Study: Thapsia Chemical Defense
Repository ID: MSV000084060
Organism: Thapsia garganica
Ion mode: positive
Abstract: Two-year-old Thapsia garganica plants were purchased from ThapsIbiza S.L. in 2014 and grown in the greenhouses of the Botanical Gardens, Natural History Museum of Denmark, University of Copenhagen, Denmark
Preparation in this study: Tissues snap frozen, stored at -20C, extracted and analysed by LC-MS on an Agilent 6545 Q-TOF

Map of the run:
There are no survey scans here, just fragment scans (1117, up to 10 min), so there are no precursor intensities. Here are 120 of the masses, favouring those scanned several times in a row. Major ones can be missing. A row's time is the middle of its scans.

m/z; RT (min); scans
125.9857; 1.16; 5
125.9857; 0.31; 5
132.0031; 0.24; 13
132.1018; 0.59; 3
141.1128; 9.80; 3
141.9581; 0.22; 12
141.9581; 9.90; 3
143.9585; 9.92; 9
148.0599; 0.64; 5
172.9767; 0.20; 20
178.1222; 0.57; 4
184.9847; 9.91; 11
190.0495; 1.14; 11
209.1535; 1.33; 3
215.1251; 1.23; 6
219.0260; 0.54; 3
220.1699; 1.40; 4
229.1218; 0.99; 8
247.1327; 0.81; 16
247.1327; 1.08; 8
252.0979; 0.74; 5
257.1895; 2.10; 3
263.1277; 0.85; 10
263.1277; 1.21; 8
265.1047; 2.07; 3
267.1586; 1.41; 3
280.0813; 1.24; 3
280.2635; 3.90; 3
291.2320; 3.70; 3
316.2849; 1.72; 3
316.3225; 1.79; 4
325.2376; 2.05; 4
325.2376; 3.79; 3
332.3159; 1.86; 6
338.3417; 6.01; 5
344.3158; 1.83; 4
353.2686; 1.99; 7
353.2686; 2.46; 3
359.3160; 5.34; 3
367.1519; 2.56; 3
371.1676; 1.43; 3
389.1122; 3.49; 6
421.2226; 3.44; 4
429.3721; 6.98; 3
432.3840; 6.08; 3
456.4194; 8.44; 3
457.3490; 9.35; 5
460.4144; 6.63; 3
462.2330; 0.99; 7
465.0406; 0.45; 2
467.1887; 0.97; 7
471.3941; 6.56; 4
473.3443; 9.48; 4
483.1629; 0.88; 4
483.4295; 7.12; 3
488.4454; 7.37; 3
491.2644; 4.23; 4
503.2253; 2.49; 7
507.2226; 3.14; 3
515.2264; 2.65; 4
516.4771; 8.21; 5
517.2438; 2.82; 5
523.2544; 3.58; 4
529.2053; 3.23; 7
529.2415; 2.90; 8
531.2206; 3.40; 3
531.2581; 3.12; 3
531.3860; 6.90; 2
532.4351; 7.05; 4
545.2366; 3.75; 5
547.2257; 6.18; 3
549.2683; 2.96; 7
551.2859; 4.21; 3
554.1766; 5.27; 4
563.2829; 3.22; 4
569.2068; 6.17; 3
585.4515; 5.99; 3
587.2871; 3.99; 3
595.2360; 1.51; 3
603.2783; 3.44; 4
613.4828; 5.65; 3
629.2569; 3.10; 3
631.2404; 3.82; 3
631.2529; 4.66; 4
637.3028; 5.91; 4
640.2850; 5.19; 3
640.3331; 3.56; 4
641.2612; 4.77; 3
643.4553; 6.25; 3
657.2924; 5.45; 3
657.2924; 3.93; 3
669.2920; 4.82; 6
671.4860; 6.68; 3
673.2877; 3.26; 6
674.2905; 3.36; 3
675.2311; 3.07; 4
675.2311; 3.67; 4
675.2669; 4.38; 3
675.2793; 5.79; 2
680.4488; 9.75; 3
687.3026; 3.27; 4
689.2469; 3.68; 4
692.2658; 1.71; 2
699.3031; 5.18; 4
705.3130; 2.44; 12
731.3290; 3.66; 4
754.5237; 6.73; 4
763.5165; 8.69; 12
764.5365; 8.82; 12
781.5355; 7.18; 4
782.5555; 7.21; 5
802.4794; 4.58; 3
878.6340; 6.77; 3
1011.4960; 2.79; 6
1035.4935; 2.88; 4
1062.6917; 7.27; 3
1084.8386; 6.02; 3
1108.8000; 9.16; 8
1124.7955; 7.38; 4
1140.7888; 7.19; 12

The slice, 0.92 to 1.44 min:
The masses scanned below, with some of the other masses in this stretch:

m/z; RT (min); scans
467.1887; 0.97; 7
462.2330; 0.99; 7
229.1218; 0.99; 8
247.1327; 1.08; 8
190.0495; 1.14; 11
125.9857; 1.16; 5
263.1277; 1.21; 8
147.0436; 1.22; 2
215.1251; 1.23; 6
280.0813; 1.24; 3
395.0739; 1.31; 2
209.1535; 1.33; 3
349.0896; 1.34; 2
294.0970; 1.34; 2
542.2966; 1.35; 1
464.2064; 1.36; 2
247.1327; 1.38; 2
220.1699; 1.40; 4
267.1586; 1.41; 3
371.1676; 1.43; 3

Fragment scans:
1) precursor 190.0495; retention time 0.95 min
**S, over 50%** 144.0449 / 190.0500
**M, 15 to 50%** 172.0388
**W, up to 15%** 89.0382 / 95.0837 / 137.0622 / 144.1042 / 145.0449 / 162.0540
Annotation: Mass differences fit H2O to 172.0388. Assigned ions: 172.0388 C10H6NO2+, 144.0449 C9H6NO+. Likely Kynurenic acid, O=C(O)c1cc(=O)c2ccccc2[nH]1 (C10H7NO3, [M+H]+). (p = 0.78).
Chance of each structure for C10H7NO3 [M+H]+:
- Kynurenic acid, O=C(O)c1cc(=O)c2ccccc2[nH]1, p=78%
- 8-hydroxy-2-quinolinecarboxylic acid, O=C(O)c1ccc2cccc(O)c2n1, p=4%
- other, p=18%

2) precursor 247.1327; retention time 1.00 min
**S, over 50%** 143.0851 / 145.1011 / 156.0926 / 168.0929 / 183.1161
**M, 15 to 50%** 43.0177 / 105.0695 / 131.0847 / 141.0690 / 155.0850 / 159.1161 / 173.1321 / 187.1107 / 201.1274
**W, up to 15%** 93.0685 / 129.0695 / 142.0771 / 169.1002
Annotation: Assigned ions: 183.1161 C14H15+, 145.1011 C11H13+. Composition C15H19O3+; not identified further. (p = 1.00)

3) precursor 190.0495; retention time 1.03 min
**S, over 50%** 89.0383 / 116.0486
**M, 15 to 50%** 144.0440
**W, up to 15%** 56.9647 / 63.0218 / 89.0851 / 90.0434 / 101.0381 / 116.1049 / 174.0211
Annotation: Assigned product ions: 116.0486 C8H6N+, 89.0383 C7H5+. Putatively Kynurenic acid (C10H7NO3, [M+H]+): O=C(O)c1cc(O)c2ccccc2n1 Regioisomers cannot be ruled out by MS2. Belongs to Quinolines and derivatives.

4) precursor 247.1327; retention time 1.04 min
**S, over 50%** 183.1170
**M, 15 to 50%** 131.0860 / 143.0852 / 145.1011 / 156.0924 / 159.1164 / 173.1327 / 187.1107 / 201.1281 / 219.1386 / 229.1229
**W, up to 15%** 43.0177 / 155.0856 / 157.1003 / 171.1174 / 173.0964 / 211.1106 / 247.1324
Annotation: Composition C15H19O3+; not identified further. (p = 1.00)

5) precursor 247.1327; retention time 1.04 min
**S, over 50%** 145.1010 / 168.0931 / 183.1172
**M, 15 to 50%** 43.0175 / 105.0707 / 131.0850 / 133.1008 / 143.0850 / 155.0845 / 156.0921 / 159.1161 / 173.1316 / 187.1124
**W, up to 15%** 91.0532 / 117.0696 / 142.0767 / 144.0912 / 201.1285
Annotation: Fragments: 183.1172 C14H15+, 159.1161 C12H15+, 145.1010 C11H13+, 131.0850 C10H11+. Composition C15H19O3+; not identified further. (p = 1.00)

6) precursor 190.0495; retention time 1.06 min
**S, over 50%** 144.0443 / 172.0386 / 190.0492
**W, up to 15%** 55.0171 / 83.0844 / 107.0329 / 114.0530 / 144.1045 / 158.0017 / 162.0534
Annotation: Mass differences fit H2O to 172.0386, CH2O2 to 144.0443. Peaks explained: 172.0386 C10H6NO2+, 162.0534 C9H8NO2+, 144.0443 C9H6NO+. Likely Kynurenic acid, O=C(O)c1cc(=O)c2ccccc2[nH]1 (C10H7NO3, [M+H]+). (p = 0.78).
Chance of each structure for C10H7NO3 [M+H]+:
- Kynurenic acid, O=C(O)c1cc(=O)c2ccccc2[nH]1, p=78%
- 8-hydroxy-2-quinolinecarboxylic acid, O=C(O)c1ccc2cccc(O)c2n1, p=4%
- other, p=18%

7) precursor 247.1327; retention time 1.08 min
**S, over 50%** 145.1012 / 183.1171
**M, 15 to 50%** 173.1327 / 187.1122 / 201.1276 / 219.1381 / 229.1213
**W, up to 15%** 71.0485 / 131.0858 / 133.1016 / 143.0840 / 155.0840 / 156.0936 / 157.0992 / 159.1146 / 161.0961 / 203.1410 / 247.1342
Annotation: Peaks explained: 229.1213 C15H17O2+, 201.1276 C14H17O+, 187.1122 C13H15O+, 183.1171 C14H15+, 173.1327 C13H17+, 145.1012 C11H13+. Composition C15H19O3+; not identified further. (p = 1.00)

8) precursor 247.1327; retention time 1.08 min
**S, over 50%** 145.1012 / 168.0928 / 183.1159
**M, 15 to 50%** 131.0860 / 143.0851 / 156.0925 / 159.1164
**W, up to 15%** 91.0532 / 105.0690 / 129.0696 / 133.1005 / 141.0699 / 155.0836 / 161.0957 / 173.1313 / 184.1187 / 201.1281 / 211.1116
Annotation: Assigned ions: 183.1159 C14H15+, 145.1012 C11H13+, 143.0851 C11H11+, 131.0860 C10H11+. Composition C15H19O3+; not identified further. (p = 1.00)

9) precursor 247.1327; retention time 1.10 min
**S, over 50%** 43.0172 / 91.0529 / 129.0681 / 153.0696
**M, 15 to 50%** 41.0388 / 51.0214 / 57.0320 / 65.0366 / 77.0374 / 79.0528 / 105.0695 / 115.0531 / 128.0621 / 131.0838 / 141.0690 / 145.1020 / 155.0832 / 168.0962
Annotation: Peaks explained: 153.0696 C12H9+, 91.0529 C7H7+, 43.0172 C2H3O+. Ion C15H19O3+, likely [M+H]+ of C15H18O3; structure open. (p = 1.00).
Chance of each structure for C15H18O3 [M+H]+:
- Loxoprofen, CC(C(=O)O)c1ccc(CC2CCCC2=O)cc1, p=17%
- 8-Epi-Xanthatine, C=C1C(=O)OC2CC(C)C(C=CC(C)=O)=CCC12, p=5%
- other, p=78%

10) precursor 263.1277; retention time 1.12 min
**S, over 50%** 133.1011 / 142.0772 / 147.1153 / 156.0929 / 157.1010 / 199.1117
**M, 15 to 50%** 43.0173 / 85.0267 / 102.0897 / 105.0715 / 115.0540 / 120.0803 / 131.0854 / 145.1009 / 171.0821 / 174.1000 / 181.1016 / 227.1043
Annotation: Mass differences fit CH2O2 + H2O to 199.1117, C5H8O4 to 131.0854. Low-mass fragments fit 157.1010 C12H13+, 133.1011 C10H13+, 131.0854 C10H11+, 120.0803 C8H10N+, 43.0173 C2H3O+. Possible markers: 120.0803 (phenylalanine immonium).

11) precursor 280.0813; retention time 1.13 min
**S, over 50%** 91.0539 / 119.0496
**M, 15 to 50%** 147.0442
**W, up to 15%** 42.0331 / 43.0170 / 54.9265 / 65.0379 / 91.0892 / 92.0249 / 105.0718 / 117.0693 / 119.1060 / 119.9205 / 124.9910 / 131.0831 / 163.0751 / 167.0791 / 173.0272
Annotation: Fragments: 147.0442 C9H7O2+, 119.0496 C8H7O+, 91.0539 C7H7+. Composition C13H14NO6+; not identified further. (p = 0.99)

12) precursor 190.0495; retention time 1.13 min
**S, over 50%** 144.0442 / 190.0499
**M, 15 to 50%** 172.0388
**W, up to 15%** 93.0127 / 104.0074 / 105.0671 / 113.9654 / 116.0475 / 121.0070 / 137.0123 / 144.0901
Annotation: Mass differences fit H2O to 172.0388, CH2O2 to 144.0442. Ion C10H8NO3+, likely [M+H]+ of C10H7NO3; structure open. This scan alone may not settle the call. (p = 0.85).
Chance of each structure for C10H7NO3 [M+H]+:
- Kynurenic acid, O=C(O)c1cc(=O)c2ccccc2[nH]1, p=27%
- other, p=73%

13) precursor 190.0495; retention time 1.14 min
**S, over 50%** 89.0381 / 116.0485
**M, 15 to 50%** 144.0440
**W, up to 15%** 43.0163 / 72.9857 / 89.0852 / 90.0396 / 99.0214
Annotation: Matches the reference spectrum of Kynurenic acid. Formula C10H7NO3, ion [M+H]+, structure O=C(O)c1cc(O)c2ccccc2n1.

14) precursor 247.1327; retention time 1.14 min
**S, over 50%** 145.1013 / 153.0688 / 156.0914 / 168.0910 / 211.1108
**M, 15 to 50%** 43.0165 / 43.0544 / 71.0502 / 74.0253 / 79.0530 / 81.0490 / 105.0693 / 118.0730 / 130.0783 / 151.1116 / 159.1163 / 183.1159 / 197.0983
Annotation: Mass differences fit 2 H2O to 211.1108, CH2O2 + H2O to 183.1159. Fragments: 211.1108 C15H15O+, 183.1159 C14H15+, 153.0688 C12H9+, 151.1116 C10H15O+, 145.1013 C11H13+, 43.0544 C3H7+. Ion C15H19O3+, likely [M+H]+ of C15H18O3; structure open. (p = 0.89).
Chance of each structure for C15H18O3 [M+H]+:
- Arglabin, C=C1C(=O)OC2C1CCC1(C)OC13CC=C(C)C23, p=5%
- C=C1C(=O)OC2C1CCC(=C)C1CC(=O)C(C)C12, p=4%
- 8-Epi-Xanthatine, C=C1C(=O)OC2CC(C)C(C=CC(C)=O)=CCC12, p=4%
- other, p=87%

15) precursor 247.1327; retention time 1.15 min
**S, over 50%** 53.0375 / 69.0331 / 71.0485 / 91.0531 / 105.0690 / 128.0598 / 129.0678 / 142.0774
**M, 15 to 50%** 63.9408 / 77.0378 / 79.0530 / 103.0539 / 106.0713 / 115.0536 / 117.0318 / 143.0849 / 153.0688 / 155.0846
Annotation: Fragment formulas: 105.0690 C8H9+, 91.0531 C7H7+, 71.0485 C4H7O+, 69.0331 C4H5O+. Ion C15H19O3+, likely [M+H]+ of C15H18O3; structure open. (p = 0.98).
Chance of each structure for C15H18O3 [M+H]+:
- Loxoprofen, CC(C(=O)O)c1ccc(CC2CCCC2=O)cc1, p=17%
- CC1=CC(=O)CC2(C)CC3OC(=O)C(C)=C3CC12, p=7%
- 8-Epi-Xanthatine, C=C1C(=O)OC2CC(C)C(C=CC(C)=O)=CCC12, p=5%
- other, p=71%

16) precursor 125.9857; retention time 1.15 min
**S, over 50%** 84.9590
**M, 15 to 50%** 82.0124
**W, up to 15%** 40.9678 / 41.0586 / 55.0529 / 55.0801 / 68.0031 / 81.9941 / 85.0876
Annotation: Reads as inorganic or metal-containing ion. This scan alone may not settle the call. (p = 0.77)

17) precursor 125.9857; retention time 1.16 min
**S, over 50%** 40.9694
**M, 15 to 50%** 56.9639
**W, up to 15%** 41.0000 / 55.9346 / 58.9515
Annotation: Reads as inorganic or metal-containing ion. This scan alone may not settle the call. (p = 0.75)

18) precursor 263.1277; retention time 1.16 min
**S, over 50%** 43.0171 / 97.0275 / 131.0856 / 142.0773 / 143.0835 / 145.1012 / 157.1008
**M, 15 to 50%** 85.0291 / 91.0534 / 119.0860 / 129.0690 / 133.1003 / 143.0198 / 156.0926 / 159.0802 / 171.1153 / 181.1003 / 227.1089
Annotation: Fragments: 157.1008 C12H13+, 145.1012 C11H13+, 131.0856 C10H11+, 43.0171 C2H3O+. Ion C15H19O4+, likely [M+H]+ of C15H18O4; structure open. (p = 0.91)

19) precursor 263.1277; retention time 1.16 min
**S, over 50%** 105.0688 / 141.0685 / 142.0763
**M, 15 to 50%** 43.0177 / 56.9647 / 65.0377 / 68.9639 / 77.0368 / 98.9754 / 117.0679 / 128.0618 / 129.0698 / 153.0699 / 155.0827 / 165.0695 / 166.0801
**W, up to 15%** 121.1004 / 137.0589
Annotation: Assigned ions: 141.0685 C11H9+, 105.0688 C8H9+. Ion C15H19O4+, likely [M+H]+ of C15H18O4; structure open. (p = 0.97)

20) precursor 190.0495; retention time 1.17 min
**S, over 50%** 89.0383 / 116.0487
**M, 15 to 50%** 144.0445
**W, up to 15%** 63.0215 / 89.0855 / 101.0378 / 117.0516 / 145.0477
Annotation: Peaks explained: 116.0487 C8H6N+, 89.0383 C7H5+. Level 2: Kynurenic acid | C10H7NO3 | [M+H]+ | c1(O)cc(C(=O)O)nc2ccccc12 Isomers are not excluded. Belongs to Quinolines and derivatives.

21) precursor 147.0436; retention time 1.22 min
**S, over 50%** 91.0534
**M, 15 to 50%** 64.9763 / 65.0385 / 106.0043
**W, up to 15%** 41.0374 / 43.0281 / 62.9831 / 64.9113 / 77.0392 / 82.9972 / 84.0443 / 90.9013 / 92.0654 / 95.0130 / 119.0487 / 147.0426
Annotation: Fragments: 119.0487 C8H7O+, 95.0130 C5H3O2+, 91.0534 C7H7+, 77.0392 C6H5+, 65.0385 C5H5+. Composition C9H7O2+; not identified further. (p = 0.99)

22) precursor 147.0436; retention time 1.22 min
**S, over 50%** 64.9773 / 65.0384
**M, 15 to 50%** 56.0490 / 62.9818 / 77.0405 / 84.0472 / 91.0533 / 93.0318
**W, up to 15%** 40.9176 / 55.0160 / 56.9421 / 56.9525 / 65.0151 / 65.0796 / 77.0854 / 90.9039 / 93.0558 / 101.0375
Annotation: Fragments: 91.0533 C7H7+, 65.0384 C5H5+. Composition C9H7O2+; not identified further. Much of the strong signal is not assigned to this ion.

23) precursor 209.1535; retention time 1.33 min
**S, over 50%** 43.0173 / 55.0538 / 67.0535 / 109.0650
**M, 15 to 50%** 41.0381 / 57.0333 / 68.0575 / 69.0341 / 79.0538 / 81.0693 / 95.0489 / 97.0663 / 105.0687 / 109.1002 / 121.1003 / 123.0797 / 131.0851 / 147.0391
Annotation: Peaks explained: 67.0535 C5H7+, 43.0173 C2H3O+. Ion C13H21O2+, likely [M+H]+ of C13H20O2; structure open. (p = 1.00).
Chance of each structure for C13H20O2 [M+H]+:
- CC(=O)C=CC12OC1(C)CCCC2(C)C, p=26%
- hydroxy-beta-ionone, CC(=O)C=CC1=C(C)CC(O)CC1(C)C, p=4%
- other, p=70%

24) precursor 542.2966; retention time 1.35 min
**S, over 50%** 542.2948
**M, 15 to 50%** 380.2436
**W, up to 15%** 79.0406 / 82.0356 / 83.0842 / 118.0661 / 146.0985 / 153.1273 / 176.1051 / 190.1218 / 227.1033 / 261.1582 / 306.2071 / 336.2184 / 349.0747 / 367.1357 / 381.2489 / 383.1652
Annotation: Mass differences fit C6H10O5 to 380.2436. Low-mass fragments fit 83.0842 C6H11+.

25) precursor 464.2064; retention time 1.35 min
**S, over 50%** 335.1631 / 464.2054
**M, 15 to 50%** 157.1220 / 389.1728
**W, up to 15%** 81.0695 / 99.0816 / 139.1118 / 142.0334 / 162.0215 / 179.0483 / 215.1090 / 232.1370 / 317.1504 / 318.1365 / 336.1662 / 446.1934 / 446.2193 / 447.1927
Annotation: Fragments: 335.1631 C14H27N2O5S+, 157.1220 C9H17O2+. Ion C19H34N3O8S+, likely [M+H]+ of C19H33N3O8S; structure open. (p = 0.97) Class: Carboxylic acids and derivatives.

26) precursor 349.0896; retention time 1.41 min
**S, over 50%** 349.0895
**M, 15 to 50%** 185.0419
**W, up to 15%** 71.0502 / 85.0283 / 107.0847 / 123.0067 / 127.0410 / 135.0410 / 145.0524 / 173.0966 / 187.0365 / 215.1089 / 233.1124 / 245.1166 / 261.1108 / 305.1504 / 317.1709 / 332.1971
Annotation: Fragment formulas: 187.0365 C9H8NaO3+, 185.0419 C6H10NaO5+, 173.0966 C12H13O+. Ion C15H18NaO8+, likely [M+Na]+ of C15H18O8; structure open. (p = 0.90).
Chance of each structure for C15H18O8 [M+Na]+:
- O=C(O)C=Cc1ccccc1OC1OC(CO)C(O)C(O)C1O, p=10%
- O=C(C=C(O)c1ccccc1)OC1OC(CO)C(O)C(O)C1O, p=8%
- O=CC=Cc1ccc(O)c(OC2OC(CO)C(O)C(O)C2O)c1, p=6%
- other, p=76%

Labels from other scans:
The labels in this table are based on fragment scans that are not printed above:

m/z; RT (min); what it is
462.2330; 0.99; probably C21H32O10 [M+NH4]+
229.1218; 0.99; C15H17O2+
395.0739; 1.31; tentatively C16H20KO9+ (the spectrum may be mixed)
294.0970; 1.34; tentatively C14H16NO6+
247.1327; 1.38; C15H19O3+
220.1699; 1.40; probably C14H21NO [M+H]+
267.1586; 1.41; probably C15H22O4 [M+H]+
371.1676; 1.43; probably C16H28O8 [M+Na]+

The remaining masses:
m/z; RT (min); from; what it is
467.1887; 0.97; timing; probably [M+Na]+ of the molecule that gives 462.2330 (C21H32O10)
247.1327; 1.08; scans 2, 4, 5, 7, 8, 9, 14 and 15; probably C15H18O3 [M+H]+
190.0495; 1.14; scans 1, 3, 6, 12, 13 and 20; likely Kynurenic acid, C10H7NO3 [M+H]+
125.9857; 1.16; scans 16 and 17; probably an inorganic or metal-containing ion
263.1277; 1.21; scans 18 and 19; probably C15H18O4 [M+H]+
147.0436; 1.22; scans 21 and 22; C9H7O2+
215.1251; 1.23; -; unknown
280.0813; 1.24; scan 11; C13H14NO6+
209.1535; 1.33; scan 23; probably C13H20O2 [M+H]+
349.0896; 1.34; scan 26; probably C15H18O8 [M+Na]+
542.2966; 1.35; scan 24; unknown
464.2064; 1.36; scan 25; probably C19H33N3O8S [M+H]+

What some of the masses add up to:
- At 0.99 min, 2 masses probably come from one molecule, C21H32O10: 462.2330 [M+NH4]+ and 467.1887 [M+Na]+.